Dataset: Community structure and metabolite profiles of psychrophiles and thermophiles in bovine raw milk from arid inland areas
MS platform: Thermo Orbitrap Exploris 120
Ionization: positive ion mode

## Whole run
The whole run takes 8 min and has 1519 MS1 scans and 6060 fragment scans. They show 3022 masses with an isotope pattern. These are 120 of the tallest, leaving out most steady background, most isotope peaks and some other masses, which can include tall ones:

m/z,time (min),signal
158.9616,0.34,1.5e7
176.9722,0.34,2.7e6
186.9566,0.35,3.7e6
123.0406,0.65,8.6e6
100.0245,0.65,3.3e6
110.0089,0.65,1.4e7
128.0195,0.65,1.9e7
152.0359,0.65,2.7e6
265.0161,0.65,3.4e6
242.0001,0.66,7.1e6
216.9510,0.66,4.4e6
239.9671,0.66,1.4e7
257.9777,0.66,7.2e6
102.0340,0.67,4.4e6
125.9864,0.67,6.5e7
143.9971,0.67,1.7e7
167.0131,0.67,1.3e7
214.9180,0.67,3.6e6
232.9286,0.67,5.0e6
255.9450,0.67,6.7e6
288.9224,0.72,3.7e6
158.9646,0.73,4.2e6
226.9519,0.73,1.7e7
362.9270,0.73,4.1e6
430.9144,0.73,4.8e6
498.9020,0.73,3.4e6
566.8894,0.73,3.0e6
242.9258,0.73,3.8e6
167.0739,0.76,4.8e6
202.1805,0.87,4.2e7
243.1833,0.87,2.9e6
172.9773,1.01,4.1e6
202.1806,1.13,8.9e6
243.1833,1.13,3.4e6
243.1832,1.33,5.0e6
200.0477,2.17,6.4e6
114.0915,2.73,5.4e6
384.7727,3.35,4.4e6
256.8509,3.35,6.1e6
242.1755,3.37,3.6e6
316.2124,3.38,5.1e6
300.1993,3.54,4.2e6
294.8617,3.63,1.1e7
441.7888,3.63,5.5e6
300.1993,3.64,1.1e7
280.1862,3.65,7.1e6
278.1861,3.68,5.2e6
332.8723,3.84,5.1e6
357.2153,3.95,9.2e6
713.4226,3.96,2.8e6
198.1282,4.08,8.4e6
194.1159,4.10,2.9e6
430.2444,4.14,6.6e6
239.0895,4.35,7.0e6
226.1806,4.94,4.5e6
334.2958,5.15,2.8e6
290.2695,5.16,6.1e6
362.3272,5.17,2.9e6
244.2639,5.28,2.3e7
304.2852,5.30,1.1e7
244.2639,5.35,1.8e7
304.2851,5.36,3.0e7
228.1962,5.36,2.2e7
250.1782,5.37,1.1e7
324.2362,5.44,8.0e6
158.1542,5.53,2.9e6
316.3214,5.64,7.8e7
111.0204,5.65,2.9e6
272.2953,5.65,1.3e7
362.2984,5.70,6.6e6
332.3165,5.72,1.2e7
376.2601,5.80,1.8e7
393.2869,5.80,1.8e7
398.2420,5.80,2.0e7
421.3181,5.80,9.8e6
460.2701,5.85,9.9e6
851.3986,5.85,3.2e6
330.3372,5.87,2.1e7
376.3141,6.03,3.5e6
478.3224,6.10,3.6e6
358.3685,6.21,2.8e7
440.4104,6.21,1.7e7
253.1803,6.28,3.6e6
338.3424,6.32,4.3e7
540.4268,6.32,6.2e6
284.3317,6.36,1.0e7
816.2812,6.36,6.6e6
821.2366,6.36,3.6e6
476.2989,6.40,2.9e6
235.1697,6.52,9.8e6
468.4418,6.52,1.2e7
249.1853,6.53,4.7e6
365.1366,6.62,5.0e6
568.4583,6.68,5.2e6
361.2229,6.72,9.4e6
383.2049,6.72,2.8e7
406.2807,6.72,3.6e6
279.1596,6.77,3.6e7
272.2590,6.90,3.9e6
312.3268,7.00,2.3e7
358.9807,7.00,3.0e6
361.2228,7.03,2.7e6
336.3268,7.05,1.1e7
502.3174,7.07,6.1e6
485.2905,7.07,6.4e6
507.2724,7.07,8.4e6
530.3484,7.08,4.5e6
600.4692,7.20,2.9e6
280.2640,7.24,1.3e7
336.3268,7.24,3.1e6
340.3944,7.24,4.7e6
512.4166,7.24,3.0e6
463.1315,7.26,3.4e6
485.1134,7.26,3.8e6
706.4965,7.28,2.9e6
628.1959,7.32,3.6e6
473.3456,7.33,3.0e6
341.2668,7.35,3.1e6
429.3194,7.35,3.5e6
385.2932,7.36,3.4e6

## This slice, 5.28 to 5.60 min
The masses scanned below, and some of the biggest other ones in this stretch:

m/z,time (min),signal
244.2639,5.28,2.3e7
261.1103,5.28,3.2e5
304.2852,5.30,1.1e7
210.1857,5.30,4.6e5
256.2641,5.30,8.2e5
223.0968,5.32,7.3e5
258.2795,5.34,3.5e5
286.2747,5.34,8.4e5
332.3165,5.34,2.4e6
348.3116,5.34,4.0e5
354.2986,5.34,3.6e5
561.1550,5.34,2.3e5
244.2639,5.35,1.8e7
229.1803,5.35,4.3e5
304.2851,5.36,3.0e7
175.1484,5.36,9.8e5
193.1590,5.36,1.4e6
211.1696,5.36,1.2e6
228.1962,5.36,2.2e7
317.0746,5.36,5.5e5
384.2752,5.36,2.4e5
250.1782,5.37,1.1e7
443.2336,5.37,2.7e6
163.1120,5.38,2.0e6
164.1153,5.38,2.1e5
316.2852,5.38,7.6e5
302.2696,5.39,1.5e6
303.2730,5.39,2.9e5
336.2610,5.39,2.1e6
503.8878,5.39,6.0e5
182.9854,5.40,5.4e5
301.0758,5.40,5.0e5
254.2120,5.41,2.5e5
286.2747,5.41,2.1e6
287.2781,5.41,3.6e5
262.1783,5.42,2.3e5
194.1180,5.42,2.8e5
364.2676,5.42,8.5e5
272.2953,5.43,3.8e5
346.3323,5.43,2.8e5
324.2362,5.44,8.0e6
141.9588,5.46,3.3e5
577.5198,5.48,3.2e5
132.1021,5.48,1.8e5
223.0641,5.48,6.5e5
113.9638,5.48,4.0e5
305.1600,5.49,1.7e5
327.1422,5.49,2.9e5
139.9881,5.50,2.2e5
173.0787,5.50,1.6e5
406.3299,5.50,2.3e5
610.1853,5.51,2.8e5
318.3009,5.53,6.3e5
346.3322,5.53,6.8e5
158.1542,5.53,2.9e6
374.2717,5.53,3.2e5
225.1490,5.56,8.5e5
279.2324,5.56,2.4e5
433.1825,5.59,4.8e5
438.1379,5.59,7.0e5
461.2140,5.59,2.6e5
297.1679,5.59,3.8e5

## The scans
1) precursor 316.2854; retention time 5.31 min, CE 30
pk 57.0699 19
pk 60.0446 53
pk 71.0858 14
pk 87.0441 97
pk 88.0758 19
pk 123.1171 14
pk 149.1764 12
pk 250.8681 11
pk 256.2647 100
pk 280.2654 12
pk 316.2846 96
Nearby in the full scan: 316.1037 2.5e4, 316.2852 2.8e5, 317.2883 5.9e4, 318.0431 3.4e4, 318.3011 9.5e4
Ion C18H38NO3+, likely [M+H]+ of C18H37NO3; structure open.
Peaks:
m/z 57.0699 C4H9+
m/z 60.0446 C2H6NO+
m/z 71.0858 C5H11+
m/z 87.0441 C4H7O2+
m/z 88.0758 C4H10NO+
m/z 123.1171 C9H15+
m/z 256.2647 C16H34NO+ (loss of C2H4O2)
m/z 316.2846 precursor
Candidates for C18H37NO3 [M+H]+, with the chance of each:
2-[dodecyl(2-hydroxyethyl)amino]ethyl acetate, CCCCCCCCCCCCN(CCO)CCOC(C)=O 0.22
something else 0.78

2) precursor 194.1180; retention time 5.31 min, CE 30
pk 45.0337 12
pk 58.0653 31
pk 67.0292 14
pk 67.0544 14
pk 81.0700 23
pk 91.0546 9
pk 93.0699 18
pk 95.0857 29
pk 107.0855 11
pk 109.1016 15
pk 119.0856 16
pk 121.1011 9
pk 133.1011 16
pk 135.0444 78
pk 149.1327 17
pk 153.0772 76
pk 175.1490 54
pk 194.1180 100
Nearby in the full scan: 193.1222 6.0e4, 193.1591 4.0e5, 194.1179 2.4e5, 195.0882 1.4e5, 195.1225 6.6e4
Ion formula C11H16NO2+; adduct and structure open.
Peaks:
m/z 45.0337 C2H5O+
m/z 58.0653 C3H8N+
m/z 67.0544 C5H7+
m/z 81.0700 C6H9+
m/z 91.0546 C7H7+
m/z 93.0699 C7H9+
m/z 95.0857 C7H11+ (loss of C4H5NO2)
m/z 107.0855 C8H11+ (loss of C3H5NO2)
m/z 109.1016 C8H13+ (loss of C3H3NO2)
m/z 119.0856 C9H11+ (loss of C2H5NO2)
m/z 121.1011 C9H13+ (loss of C2H3NO2)
m/z 133.1011 C10H13+ (loss of CH3NO2)
m/z 135.0444 C8H7O2+ (loss of C3H9N)
m/z 194.1180 precursor
Candidates for C11H16NO2 [M]+, with the chance of each:
(3-carboxyphenyl)methyl-trimethylazanium, C[N+](C)(C)Cc1cccc(C(=O)O)c1 0.07
(4-carboxyphenyl)methyl-trimethylazanium, C[N+](C)(C)Cc1ccc(C(=O)O)cc1 0.05
something else 0.88

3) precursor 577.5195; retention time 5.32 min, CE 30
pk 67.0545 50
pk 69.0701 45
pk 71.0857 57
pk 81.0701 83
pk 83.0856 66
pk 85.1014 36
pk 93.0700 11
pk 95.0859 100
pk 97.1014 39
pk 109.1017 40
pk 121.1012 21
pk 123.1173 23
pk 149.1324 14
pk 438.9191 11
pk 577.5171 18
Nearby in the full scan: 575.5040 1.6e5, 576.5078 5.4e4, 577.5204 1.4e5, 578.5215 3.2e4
Ion formula C37H69O4+; adduct and structure open. Class: Glycerolipids.
Peaks:
m/z 67.0545 C5H7+
m/z 69.0701 C5H9+
m/z 71.0857 C5H11+
m/z 81.0701 C6H9+
m/z 83.0856 C6H11+
m/z 85.1014 C6H13+
m/z 93.0700 C7H9+
m/z 95.0859 C7H11+
m/z 97.1014 C7H13+
m/z 109.1017 C8H13+
m/z 121.1012 C9H13+
m/z 123.1173 C9H15+
m/z 149.1324 C11H17+
m/z 577.5171 precursor

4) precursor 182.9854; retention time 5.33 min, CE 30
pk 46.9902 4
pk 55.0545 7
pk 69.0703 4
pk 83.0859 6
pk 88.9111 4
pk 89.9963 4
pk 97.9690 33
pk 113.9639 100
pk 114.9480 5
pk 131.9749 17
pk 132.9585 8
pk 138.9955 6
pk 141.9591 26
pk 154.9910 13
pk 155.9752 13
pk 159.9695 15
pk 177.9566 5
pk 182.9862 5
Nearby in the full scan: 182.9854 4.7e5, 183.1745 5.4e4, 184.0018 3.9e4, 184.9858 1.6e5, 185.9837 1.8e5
Likely inorganic or metal-containing ion.

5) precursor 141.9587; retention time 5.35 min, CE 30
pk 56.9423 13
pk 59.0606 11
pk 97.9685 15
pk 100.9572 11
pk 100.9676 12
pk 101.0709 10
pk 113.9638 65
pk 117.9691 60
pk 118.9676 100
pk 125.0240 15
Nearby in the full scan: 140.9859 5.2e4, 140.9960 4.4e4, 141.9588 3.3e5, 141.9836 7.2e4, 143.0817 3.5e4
Likely inorganic or metal-containing ion.

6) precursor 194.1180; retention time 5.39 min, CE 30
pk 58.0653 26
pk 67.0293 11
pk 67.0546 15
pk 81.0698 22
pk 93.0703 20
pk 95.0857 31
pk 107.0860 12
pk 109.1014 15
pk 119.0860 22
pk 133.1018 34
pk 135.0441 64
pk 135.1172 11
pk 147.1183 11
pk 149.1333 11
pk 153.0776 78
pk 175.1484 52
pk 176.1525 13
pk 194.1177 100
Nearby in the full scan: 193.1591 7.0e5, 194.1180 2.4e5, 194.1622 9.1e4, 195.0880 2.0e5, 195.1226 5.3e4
Ion C11H16NO2+, likely [M]+ of C11H16NO2; structure open.
Peaks:
m/z 58.0653 C3H8N+
m/z 67.0546 C5H7+
m/z 81.0698 C6H9+
m/z 93.0703 C7H9+
m/z 95.0857 C7H11+ (loss of C4H5NO2)
m/z 107.0860 C8H11+ (loss of C3H5NO2)
m/z 109.1014 C8H13+ (loss of C3H3NO2)
m/z 119.0860 C9H11+ (loss of C2H5NO2)
m/z 133.1018 C10H13+ (loss of CH3NO2)
m/z 135.0441 C8H7O2+ (loss of C3H9N)
m/z 135.1172 C10H15+ (loss of CHNO2)
m/z 194.1177 precursor

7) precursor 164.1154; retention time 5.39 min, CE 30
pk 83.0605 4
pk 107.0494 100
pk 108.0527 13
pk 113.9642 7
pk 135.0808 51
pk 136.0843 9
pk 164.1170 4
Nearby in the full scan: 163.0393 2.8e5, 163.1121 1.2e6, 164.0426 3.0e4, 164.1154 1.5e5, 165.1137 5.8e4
Ion formula C11H15O+; adduct and structure open. The selected precursor is its M+1 isotope peak.

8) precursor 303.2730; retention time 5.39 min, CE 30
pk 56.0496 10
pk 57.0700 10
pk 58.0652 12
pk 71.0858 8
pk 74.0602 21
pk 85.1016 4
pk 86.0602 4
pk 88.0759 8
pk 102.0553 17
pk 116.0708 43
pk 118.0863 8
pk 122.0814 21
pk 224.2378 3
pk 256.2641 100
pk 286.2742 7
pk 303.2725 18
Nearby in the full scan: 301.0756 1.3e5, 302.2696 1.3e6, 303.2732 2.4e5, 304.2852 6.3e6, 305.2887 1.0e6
Ion C17H36NO3+, likely [M+H]+ of C17H35NO3; structure open. The selected precursor is its M+1 isotope peak.

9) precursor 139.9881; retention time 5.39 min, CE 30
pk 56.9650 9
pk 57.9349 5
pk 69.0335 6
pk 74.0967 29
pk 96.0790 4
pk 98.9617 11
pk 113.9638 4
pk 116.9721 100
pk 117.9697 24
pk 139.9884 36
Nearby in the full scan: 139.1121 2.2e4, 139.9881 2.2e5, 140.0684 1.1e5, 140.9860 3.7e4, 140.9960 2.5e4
Likely inorganic or metal-containing ion.

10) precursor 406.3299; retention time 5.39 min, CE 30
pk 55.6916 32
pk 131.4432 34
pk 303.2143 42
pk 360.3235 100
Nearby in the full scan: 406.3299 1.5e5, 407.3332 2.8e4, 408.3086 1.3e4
Ion formula C23H45NNaO3+; adduct and structure open. This ion alone may not settle the call.

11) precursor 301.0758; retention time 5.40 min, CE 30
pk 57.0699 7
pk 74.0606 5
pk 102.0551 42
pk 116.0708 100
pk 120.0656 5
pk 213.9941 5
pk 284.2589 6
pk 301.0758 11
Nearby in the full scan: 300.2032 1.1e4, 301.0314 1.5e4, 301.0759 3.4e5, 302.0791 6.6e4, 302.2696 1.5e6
Tentative composition C18H15NaOP+. This ion alone may not settle the call. Much of the strong signal is not assigned to this ion.

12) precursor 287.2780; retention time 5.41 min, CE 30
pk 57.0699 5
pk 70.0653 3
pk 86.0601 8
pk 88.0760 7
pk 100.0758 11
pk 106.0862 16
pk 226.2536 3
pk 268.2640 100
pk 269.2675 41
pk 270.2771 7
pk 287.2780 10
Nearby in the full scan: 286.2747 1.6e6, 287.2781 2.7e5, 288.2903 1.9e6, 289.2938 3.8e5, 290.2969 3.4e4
Ion C17H36NO2+, likely [M+H]+ of C17H35NO2; structure open. The selected precursor is its M+1 isotope peak.

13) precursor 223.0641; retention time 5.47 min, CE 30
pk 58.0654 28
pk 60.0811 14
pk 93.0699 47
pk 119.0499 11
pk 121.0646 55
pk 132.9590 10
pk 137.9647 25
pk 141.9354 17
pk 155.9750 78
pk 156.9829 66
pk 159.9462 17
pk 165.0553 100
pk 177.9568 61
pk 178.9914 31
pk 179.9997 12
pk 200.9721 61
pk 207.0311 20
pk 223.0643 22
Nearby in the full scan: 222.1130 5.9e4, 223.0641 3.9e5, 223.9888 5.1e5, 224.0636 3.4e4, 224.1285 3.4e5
Likely metal adduct ion.

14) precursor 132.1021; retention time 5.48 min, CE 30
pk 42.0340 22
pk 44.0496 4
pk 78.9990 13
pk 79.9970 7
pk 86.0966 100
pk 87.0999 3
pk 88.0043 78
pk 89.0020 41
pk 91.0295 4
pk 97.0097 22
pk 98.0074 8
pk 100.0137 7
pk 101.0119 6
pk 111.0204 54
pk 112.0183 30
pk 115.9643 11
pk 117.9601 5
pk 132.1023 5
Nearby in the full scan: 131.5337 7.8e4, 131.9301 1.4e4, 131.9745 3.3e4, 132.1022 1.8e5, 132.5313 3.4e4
Tentatively Leucine, CC(C)CC(N)C(=O)O or a related isomer (C6H13NO2, [M+H]+). Much of the strong signal is not assigned to this ion.

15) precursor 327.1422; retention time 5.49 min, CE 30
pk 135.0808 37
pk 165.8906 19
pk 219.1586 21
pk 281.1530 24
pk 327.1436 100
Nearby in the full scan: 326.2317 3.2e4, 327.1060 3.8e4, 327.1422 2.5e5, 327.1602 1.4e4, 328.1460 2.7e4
Tentatively 5-butoxy-3-butoxycarbonyl-3-hydroxy-5-oxopentanoic acid, CCCCOC(=O)CC(O)(CC(=O)O)C(=O)OCCCC or a related isomer (C14H24O7, [M+Na]+). Class: Carboxylic acids and derivatives. This ion alone may not settle the call.
Peaks:
m/z 135.0808 C9H11O+
m/z 219.1586 C11H23O4+
m/z 327.1436 precursor

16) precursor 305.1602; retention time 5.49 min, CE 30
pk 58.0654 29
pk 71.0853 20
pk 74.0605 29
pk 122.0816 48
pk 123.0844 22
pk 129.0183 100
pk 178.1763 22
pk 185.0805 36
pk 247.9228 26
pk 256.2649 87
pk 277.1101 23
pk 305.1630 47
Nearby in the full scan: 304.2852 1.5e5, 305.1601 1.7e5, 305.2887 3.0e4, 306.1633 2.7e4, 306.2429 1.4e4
Elutes with scan 15, and the two masses fit one molecule, C14H24O7, as [M+Na]+ there and [M+H]+ here. That would make the ion C14H25O7+.

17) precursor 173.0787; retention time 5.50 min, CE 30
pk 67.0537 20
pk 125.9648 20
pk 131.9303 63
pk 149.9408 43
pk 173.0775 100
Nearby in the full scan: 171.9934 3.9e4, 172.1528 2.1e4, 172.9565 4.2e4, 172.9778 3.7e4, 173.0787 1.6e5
Likely inorganic or metal-containing ion. This scan alone may not settle the call.

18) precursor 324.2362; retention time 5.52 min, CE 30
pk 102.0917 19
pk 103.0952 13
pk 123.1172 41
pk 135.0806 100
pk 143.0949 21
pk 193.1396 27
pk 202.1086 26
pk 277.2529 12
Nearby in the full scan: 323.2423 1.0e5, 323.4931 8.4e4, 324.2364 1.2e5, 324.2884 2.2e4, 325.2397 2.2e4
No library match. Tentative formulas, best first: C19H34NOS+ 0.62. The first would be C19H33NOS as [M+H]+. Under C19H34NOS+: assigned product ions: 277.2529 C19H33O+, 135.0806 C9H11O+, 123.1172 C9H15+, 102.0917 C5H12NO+. The spectrum may be mixed.

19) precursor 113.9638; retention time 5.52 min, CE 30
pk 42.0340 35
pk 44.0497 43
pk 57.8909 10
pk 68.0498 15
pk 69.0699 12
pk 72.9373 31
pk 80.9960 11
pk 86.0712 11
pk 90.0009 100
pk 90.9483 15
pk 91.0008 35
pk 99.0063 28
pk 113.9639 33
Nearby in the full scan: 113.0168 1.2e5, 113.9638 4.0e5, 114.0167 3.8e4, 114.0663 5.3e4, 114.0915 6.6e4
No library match. No confident formula.

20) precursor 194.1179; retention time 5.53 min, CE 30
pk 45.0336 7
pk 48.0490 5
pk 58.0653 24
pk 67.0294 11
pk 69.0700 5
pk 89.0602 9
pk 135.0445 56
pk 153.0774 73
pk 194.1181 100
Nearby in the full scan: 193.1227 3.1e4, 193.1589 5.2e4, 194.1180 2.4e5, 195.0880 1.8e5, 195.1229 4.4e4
Ion C11H16NO2+, likely [M]+ of C11H16NO2; structure open.
Peaks:
m/z 45.0336 C2H5O+
m/z 58.0653 C3H8N+
m/z 69.0700 C5H9+
m/z 135.0445 C8H7O2+ (loss of C3H9N)
m/z 194.1181 precursor
Candidates for C11H16NO2 [M]+, with the chance of each:
(3-carboxyphenyl)methyl-trimethylazanium, C[N+](C)(C)Cc1cccc(C(=O)O)c1 0.23
(4-carboxyphenyl)methyl-trimethylazanium, C[N+](C)(C)Cc1ccc(C(=O)O)cc1 0.23
something else 0.54

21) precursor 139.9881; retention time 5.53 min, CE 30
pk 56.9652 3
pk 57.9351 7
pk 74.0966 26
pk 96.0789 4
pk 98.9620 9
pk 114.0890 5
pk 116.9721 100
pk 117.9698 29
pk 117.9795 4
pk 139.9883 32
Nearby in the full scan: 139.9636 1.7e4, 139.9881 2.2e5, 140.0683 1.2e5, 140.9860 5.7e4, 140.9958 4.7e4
Likely inorganic or metal-containing ion.

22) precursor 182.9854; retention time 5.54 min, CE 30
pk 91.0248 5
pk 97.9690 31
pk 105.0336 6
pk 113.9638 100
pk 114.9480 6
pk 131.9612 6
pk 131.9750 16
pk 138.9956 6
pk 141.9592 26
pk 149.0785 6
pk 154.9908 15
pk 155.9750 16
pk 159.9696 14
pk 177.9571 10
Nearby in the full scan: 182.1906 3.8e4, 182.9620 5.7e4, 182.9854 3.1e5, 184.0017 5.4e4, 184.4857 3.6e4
Likely inorganic or metal-containing ion.

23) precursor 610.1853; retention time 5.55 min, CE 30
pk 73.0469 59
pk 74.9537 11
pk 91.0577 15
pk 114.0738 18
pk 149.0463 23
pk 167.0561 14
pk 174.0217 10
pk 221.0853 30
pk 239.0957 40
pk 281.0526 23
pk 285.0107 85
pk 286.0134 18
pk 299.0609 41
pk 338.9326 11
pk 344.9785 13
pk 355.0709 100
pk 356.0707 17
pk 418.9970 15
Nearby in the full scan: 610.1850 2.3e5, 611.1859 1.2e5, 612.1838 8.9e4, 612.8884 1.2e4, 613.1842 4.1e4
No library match. No confident formula. By mass alone: 167.0561 C6H7N4O2+, 149.0463 C6H5N4O+.

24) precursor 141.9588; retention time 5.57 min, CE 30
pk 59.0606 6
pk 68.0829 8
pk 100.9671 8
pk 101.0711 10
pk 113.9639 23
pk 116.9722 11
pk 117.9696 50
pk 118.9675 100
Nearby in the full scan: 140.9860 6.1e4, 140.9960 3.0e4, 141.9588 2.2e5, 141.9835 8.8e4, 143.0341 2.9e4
Likely inorganic or metal-containing ion.

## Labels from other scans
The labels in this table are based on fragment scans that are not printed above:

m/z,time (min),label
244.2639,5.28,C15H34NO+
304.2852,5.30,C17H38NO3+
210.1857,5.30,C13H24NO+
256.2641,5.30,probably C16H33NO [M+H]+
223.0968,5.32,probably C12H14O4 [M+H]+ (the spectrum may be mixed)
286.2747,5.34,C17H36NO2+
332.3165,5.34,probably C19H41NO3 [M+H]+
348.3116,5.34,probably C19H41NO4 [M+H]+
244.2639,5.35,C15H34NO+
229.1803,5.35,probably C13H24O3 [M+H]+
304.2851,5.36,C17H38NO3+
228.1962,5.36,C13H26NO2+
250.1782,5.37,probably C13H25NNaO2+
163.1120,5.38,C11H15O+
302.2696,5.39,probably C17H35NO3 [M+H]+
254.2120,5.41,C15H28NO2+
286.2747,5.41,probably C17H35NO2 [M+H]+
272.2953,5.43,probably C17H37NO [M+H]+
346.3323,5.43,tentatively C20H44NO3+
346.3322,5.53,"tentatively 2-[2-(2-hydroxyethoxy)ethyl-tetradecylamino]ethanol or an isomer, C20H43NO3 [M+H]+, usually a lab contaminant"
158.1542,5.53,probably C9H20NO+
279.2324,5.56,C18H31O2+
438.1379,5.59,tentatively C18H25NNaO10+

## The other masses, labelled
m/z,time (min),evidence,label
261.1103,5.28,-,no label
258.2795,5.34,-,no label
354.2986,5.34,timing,probably [M+Na]+ of the molecule that gives 332.3165 (C19H41NO3)
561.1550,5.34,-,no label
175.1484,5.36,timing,probably [M+H-2H2O]+ of the molecule that gives 228.1962 (C13H22O2)
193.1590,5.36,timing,probably [M+H-2H2O]+ of the molecule that gives 229.1803 (C13H24O3)
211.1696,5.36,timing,probably [M+H-H2O]+ of the molecule that gives 229.1803 (C13H24O3)
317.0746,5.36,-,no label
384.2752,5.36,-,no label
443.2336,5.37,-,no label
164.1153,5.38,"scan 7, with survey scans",probably an isotope peak of 163.1120
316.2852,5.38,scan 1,probably C18H37NO3 [M+H]+
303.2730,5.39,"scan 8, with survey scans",probably an isotope peak of 302.2696
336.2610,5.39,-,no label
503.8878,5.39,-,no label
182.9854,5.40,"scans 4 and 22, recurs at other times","probably an inorganic or metal-containing ion (perhaps background, or a peak's tail)"
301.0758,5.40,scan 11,tentatively C18H15NaOP+ (the spectrum may be mixed)
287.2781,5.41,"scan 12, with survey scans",probably an isotope peak of 286.2747
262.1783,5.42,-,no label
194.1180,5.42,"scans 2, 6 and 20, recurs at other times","probably C11H16NO2 [M]+ (perhaps background, or a peak's tail)"
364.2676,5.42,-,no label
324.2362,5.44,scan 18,no label
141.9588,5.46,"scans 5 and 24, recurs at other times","probably an inorganic or metal-containing ion (perhaps background, or a peak's tail)"
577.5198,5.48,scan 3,C37H69O4+
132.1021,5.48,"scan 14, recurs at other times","tentatively Leucine or an isomer, C6H13NO2 [M+H]+ (the spectrum may be mixed) (perhaps background, or a peak's tail)"
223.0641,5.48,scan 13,probably a metal adduct ion
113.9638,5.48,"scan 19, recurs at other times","no label (perhaps background, or a peak's tail)"
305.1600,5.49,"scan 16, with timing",probably [M+H]+ of the molecule that gives 327.1422 (C14H24O7)
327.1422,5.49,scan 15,"tentatively 5-butoxy-3-butoxycarbonyl-3-hydroxy-5-oxopentanoic acid or an isomer, C14H24O7 [M+Na]+"
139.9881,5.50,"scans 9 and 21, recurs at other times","probably an inorganic or metal-containing ion (perhaps background, or a peak's tail)"
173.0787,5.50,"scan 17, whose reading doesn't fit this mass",no label
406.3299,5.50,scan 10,probably C23H45NNaO3+
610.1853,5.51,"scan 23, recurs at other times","no label (perhaps background, or a peak's tail)"
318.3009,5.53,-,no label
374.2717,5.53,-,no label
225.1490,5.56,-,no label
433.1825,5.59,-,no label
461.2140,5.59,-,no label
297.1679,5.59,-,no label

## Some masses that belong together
- At 5.34 min, 2 masses probably come from one molecule, C19H41NO3: 332.3165 [M+H]+ and 354.2986 [M+Na]+.
- At 5.35 min, 3 masses probably come from one molecule, C13H24O3: 229.1803 [M+H]+, 211.1696 [M+H-H2O]+ and 193.1590 [M+H-2H2O]+.
- At 5.36 min, 2 masses probably come from one molecule, C13H22O2: 228.1962 [M+NH4]+ and 175.1484 [M+H-2H2O]+.
- At 5.49 min, 2 masses probably come from one molecule, tentatively 5-butoxy-3-butoxycarbonyl-3-hydroxy-5-oxopentanoic acid or an isomer (C14H24O7): 327.1422 [M+Na]+ and 305.1600 [M+H]+.